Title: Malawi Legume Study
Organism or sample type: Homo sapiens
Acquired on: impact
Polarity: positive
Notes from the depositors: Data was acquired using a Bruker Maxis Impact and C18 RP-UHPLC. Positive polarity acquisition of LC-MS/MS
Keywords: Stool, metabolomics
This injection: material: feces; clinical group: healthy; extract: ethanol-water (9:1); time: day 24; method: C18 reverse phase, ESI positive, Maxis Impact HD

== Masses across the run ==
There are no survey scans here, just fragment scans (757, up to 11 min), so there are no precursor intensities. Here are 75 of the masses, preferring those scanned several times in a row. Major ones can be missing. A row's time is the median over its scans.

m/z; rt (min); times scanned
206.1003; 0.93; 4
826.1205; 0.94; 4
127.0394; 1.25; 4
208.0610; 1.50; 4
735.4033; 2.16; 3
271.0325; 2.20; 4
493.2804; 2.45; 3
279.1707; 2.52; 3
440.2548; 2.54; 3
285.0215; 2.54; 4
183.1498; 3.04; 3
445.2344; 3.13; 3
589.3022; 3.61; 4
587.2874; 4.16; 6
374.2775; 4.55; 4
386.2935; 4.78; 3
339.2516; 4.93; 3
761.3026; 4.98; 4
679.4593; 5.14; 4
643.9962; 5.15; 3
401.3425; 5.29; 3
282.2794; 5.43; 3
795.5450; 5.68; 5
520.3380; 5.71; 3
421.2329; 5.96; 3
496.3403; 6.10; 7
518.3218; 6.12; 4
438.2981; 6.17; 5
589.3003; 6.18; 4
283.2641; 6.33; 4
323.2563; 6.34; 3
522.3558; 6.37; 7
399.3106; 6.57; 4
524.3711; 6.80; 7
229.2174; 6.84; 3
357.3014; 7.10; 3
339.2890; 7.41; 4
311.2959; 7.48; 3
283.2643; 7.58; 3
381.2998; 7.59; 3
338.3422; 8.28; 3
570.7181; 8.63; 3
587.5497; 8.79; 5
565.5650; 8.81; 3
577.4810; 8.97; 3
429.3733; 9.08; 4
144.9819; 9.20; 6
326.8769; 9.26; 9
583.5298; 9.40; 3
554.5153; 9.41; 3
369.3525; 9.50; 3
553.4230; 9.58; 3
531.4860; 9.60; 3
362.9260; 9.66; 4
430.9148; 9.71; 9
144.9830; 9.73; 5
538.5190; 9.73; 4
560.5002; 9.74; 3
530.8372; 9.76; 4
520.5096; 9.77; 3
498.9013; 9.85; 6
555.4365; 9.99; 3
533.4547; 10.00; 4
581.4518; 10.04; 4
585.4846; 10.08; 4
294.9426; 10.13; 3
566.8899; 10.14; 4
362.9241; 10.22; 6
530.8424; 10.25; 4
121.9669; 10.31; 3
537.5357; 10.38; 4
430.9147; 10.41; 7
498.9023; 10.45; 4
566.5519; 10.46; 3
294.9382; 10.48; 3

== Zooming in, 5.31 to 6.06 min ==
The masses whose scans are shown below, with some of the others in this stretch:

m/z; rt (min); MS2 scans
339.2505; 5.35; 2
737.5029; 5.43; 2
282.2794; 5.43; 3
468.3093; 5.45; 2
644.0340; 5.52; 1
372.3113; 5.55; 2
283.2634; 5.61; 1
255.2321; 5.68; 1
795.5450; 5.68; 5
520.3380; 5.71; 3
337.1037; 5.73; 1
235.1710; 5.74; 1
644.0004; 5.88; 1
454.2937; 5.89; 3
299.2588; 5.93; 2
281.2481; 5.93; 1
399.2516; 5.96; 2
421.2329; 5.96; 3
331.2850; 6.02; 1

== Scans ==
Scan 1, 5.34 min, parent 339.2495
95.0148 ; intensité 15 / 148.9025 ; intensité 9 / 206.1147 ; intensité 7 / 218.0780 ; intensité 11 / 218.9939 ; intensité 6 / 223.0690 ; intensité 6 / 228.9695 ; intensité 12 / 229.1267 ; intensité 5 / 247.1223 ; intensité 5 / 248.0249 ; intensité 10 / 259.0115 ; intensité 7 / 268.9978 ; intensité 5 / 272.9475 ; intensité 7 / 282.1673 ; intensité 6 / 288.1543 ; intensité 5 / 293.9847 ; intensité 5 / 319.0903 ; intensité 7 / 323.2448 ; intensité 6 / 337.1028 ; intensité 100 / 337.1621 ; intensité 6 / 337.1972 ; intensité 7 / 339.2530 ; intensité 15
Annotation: Tentative composition C18H36NaO4+. This scan alone may not settle the call. Some main peaks are unassigned, so the spectrum may be mixed.

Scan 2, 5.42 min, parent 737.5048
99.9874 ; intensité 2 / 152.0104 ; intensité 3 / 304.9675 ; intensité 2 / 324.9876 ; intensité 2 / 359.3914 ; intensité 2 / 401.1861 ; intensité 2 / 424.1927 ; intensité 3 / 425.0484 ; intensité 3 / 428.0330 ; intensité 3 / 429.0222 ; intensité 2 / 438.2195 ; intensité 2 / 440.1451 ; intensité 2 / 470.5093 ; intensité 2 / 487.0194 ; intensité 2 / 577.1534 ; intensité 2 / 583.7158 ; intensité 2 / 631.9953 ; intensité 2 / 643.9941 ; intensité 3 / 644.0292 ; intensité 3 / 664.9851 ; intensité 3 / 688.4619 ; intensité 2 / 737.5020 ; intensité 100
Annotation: Tentative composition C36H74NaO13+. This ion alone may not settle the call.

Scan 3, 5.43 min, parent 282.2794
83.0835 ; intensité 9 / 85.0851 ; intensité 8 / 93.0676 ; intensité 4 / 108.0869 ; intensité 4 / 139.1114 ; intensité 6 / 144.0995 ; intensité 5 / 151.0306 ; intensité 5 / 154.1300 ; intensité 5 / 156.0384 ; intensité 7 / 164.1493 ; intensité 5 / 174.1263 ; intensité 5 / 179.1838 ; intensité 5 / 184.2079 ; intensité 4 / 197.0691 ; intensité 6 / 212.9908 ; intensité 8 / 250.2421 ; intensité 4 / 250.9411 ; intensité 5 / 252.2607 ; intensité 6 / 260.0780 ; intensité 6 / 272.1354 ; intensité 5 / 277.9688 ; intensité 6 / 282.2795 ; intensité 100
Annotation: Tentative composition C18H36NO+.

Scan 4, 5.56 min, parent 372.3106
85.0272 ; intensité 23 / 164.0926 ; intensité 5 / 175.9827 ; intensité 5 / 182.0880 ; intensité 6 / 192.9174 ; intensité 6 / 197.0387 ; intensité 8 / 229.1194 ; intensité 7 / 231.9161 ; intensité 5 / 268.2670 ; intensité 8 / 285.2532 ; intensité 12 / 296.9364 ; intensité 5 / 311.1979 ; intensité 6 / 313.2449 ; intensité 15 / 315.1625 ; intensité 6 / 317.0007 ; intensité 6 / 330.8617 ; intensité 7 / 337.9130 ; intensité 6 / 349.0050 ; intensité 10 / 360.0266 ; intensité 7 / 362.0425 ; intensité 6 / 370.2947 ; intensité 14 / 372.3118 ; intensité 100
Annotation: Tentative composition C21H42NO4+.

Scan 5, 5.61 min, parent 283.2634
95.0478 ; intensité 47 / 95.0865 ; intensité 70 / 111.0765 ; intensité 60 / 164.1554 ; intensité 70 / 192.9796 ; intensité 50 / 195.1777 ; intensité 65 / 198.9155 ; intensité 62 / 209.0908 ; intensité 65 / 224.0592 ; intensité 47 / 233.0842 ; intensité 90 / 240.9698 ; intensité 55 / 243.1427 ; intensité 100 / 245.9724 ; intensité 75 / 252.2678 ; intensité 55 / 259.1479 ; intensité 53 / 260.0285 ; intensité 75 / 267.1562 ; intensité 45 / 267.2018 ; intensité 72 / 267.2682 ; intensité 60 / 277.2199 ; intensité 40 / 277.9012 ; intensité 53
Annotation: Tentative composition C18H35O2+.

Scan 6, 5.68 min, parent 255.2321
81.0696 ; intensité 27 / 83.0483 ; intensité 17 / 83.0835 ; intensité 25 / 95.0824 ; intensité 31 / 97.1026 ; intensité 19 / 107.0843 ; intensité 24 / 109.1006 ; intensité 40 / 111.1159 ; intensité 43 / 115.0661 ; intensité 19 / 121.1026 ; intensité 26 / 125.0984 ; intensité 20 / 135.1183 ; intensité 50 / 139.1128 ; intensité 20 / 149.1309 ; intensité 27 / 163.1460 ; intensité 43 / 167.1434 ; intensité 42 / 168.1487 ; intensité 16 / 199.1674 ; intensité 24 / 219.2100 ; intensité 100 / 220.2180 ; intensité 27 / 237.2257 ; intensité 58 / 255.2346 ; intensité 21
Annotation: Composition C16H31O2+; not identified further. Some main peaks are unassigned, so the spectrum may be mixed.

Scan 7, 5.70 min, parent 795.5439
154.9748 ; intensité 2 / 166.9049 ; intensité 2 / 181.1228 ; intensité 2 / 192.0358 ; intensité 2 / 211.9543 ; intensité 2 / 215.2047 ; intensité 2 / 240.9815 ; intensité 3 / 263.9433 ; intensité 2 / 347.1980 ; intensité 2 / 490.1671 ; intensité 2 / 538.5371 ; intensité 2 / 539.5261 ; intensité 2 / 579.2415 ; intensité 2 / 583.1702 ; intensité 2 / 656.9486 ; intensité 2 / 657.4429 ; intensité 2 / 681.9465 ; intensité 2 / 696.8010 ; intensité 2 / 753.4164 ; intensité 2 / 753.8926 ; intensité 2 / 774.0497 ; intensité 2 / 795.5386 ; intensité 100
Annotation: Tentative composition C39H80NaO14+. This ion alone may not settle the call.

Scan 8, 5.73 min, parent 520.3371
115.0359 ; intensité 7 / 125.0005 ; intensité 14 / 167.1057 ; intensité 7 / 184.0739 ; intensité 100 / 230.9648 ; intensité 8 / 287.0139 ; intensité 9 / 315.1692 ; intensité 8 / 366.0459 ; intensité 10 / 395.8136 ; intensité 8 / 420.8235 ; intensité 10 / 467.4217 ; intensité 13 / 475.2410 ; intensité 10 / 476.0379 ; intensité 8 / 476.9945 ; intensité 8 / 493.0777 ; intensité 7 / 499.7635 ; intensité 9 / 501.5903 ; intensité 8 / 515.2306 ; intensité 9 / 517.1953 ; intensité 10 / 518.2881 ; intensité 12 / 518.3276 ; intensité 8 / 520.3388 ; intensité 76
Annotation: C26H51NO7P+; most likely C26H50NO7P as [M+H]+. No structure assigned. This scan alone may not settle the call. Confidence 0.80.
Assigned peaks: 125.0005: C2H6O4P+; 167.1057: C10H15O2+; 184.0739: C5H15NO4P+; 520.3388: C26H51NO7P+ (precursor)

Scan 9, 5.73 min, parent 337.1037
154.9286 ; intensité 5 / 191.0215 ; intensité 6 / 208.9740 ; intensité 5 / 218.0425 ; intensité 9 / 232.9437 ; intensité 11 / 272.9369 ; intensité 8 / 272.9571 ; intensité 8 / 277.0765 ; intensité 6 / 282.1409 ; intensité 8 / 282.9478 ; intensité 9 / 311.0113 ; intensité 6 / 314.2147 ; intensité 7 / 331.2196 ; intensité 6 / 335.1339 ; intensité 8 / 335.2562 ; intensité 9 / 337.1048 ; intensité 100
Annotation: Tentative composition C18H18NaO5+. This ion alone may not settle the call.

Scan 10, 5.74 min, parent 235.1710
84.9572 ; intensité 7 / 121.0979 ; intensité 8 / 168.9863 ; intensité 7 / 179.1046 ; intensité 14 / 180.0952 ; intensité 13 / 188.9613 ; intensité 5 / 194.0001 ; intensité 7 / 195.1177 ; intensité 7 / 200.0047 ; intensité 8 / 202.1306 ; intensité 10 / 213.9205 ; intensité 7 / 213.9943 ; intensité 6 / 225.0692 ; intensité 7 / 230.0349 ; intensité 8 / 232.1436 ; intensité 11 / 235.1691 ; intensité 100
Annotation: Tentative composition C15H23O2+. This scan alone may not settle the call.

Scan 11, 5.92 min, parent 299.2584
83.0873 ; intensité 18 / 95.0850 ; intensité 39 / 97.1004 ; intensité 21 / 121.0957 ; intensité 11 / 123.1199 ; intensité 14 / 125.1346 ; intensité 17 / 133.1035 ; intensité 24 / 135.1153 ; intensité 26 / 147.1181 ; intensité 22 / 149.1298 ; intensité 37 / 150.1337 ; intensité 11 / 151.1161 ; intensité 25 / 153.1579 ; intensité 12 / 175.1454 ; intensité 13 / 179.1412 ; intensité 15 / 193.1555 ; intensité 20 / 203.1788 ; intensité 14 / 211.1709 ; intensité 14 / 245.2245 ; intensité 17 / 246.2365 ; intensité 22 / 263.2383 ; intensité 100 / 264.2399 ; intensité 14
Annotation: Tentative composition C18H35O3+. Some main peaks are unassigned, so the spectrum may be mixed.

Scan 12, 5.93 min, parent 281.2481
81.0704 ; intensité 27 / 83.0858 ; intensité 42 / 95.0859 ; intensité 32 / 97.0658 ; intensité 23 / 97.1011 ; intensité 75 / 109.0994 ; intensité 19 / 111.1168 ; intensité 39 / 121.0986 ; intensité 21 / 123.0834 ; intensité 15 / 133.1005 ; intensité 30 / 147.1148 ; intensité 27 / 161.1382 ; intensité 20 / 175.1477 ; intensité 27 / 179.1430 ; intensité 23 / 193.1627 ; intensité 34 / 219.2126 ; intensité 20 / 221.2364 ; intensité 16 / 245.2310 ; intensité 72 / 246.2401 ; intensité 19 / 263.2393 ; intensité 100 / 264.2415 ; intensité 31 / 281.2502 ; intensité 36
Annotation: Composition C18H33O2+; not identified further. This scan alone may not settle the call.

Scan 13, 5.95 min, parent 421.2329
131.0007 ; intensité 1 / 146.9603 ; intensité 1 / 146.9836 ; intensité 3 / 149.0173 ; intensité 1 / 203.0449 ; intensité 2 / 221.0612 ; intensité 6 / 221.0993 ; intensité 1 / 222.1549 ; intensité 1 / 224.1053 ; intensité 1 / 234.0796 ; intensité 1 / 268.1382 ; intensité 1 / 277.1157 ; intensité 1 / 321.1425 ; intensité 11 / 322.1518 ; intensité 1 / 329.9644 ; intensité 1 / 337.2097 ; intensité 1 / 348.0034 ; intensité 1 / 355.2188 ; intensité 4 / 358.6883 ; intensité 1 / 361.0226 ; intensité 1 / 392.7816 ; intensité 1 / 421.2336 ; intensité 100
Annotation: [M+Na]+ of C18H39O7P; best candidate, uncertain: Tri(butoxyethyl)phosphate, CCCCOCCOP(=O)(OCCOCCCC)OCCOCCCC. Confidence 0.56. Class: Organic phosphoric acids and derivatives.
Assigned peaks: 146.9836: C4H4O4P+; 203.0449: C6H13NaO4P+; 277.1157: C10H23NaO5P+; 321.1425: C12H27NaO6P+; 421.2336: C18H39NaO7P+ (precursor)
Possible structures for C18H39O7P [M+Na]+ (probability): 70% Tri(butoxyethyl)phosphate, CCCCOCCOP(=O)(OCCOCCCC)OCCOCCCC; 30% none of these

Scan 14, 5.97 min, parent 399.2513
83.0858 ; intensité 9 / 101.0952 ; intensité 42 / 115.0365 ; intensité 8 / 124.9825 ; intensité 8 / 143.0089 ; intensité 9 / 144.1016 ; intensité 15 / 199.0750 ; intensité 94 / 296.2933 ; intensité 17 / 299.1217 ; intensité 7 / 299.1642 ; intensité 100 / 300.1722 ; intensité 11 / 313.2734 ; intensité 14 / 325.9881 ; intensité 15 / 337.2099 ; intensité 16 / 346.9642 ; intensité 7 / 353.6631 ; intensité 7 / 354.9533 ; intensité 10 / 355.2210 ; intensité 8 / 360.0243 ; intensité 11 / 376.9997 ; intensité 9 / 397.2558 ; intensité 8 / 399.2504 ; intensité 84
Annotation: Comes out with scan 13, and the two masses fit one molecule, C18H39O7P, as [M+Na]+ there and [M+H]+ here. [M+H]+ of C18H39O7P; best candidate, uncertain: Tri(butoxyethyl)phosphate, CCCCOCCOP(=O)(OCCOCCCC)OCCOCCCC.

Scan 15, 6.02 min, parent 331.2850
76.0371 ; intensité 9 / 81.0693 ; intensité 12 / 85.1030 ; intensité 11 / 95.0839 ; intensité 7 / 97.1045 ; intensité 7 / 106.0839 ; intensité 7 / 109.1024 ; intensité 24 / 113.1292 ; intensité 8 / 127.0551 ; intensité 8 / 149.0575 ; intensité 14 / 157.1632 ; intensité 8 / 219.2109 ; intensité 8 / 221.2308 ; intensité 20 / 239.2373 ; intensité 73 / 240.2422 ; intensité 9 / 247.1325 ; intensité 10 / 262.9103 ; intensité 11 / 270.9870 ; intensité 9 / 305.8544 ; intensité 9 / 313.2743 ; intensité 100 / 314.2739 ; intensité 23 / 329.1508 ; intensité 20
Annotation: C19H39O4+; most likely C19H38O4 as [M+H]+. No structure assigned. Confidence 0.82.
Assigned peaks: 81.0693: C6H9+; 109.1024: C8H13+; 219.2109: C16H27+; 239.2373: C16H31O+ (C3H8O3 lost); 313.2743: C19H37O3+ (H2O lost)

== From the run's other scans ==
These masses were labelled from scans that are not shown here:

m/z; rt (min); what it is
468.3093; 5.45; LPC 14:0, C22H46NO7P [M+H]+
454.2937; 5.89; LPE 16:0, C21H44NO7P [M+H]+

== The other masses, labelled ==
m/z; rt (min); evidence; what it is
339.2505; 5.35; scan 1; tentatively C18H36NaO4+ (the spectrum may be mixed)
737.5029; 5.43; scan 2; tentatively C36H74NaO13+
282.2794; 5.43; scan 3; tentatively C18H36NO+
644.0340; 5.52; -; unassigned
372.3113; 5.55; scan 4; tentatively C21H42NO4+
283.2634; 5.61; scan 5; tentatively C18H35O2+
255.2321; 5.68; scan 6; probably C16H31O2+ (the spectrum may be mixed)
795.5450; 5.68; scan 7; tentatively C39H80NaO14+
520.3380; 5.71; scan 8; probably C26H50NO7P [M+H]+
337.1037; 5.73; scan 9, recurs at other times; tentatively C18H18NaO5+ (perhaps background, or a peak's tail)
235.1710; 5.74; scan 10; tentatively C15H23O2+
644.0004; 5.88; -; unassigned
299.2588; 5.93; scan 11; tentatively C18H35O3+ (the spectrum may be mixed)
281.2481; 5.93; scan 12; probably C18H33O2+
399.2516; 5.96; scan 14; tentatively Tri(butoxyethyl)phosphate, C18H39O7P [M+H]+, usually a lab contaminant
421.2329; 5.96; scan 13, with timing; probably [M+Na]+ of the molecule that gives 399.2516 (tentatively Tri(butoxyethyl)phosphate), usually a lab contaminant
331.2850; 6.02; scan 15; probably C19H38O4 [M+H]+

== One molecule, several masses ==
- At 5.96 min, 2 masses probably come from one molecule, tentatively Tri(butoxyethyl)phosphate (C18H39O7P), usually a lab contaminant: 399.2516 [M+H]+ and 421.2329 [M+Na]+.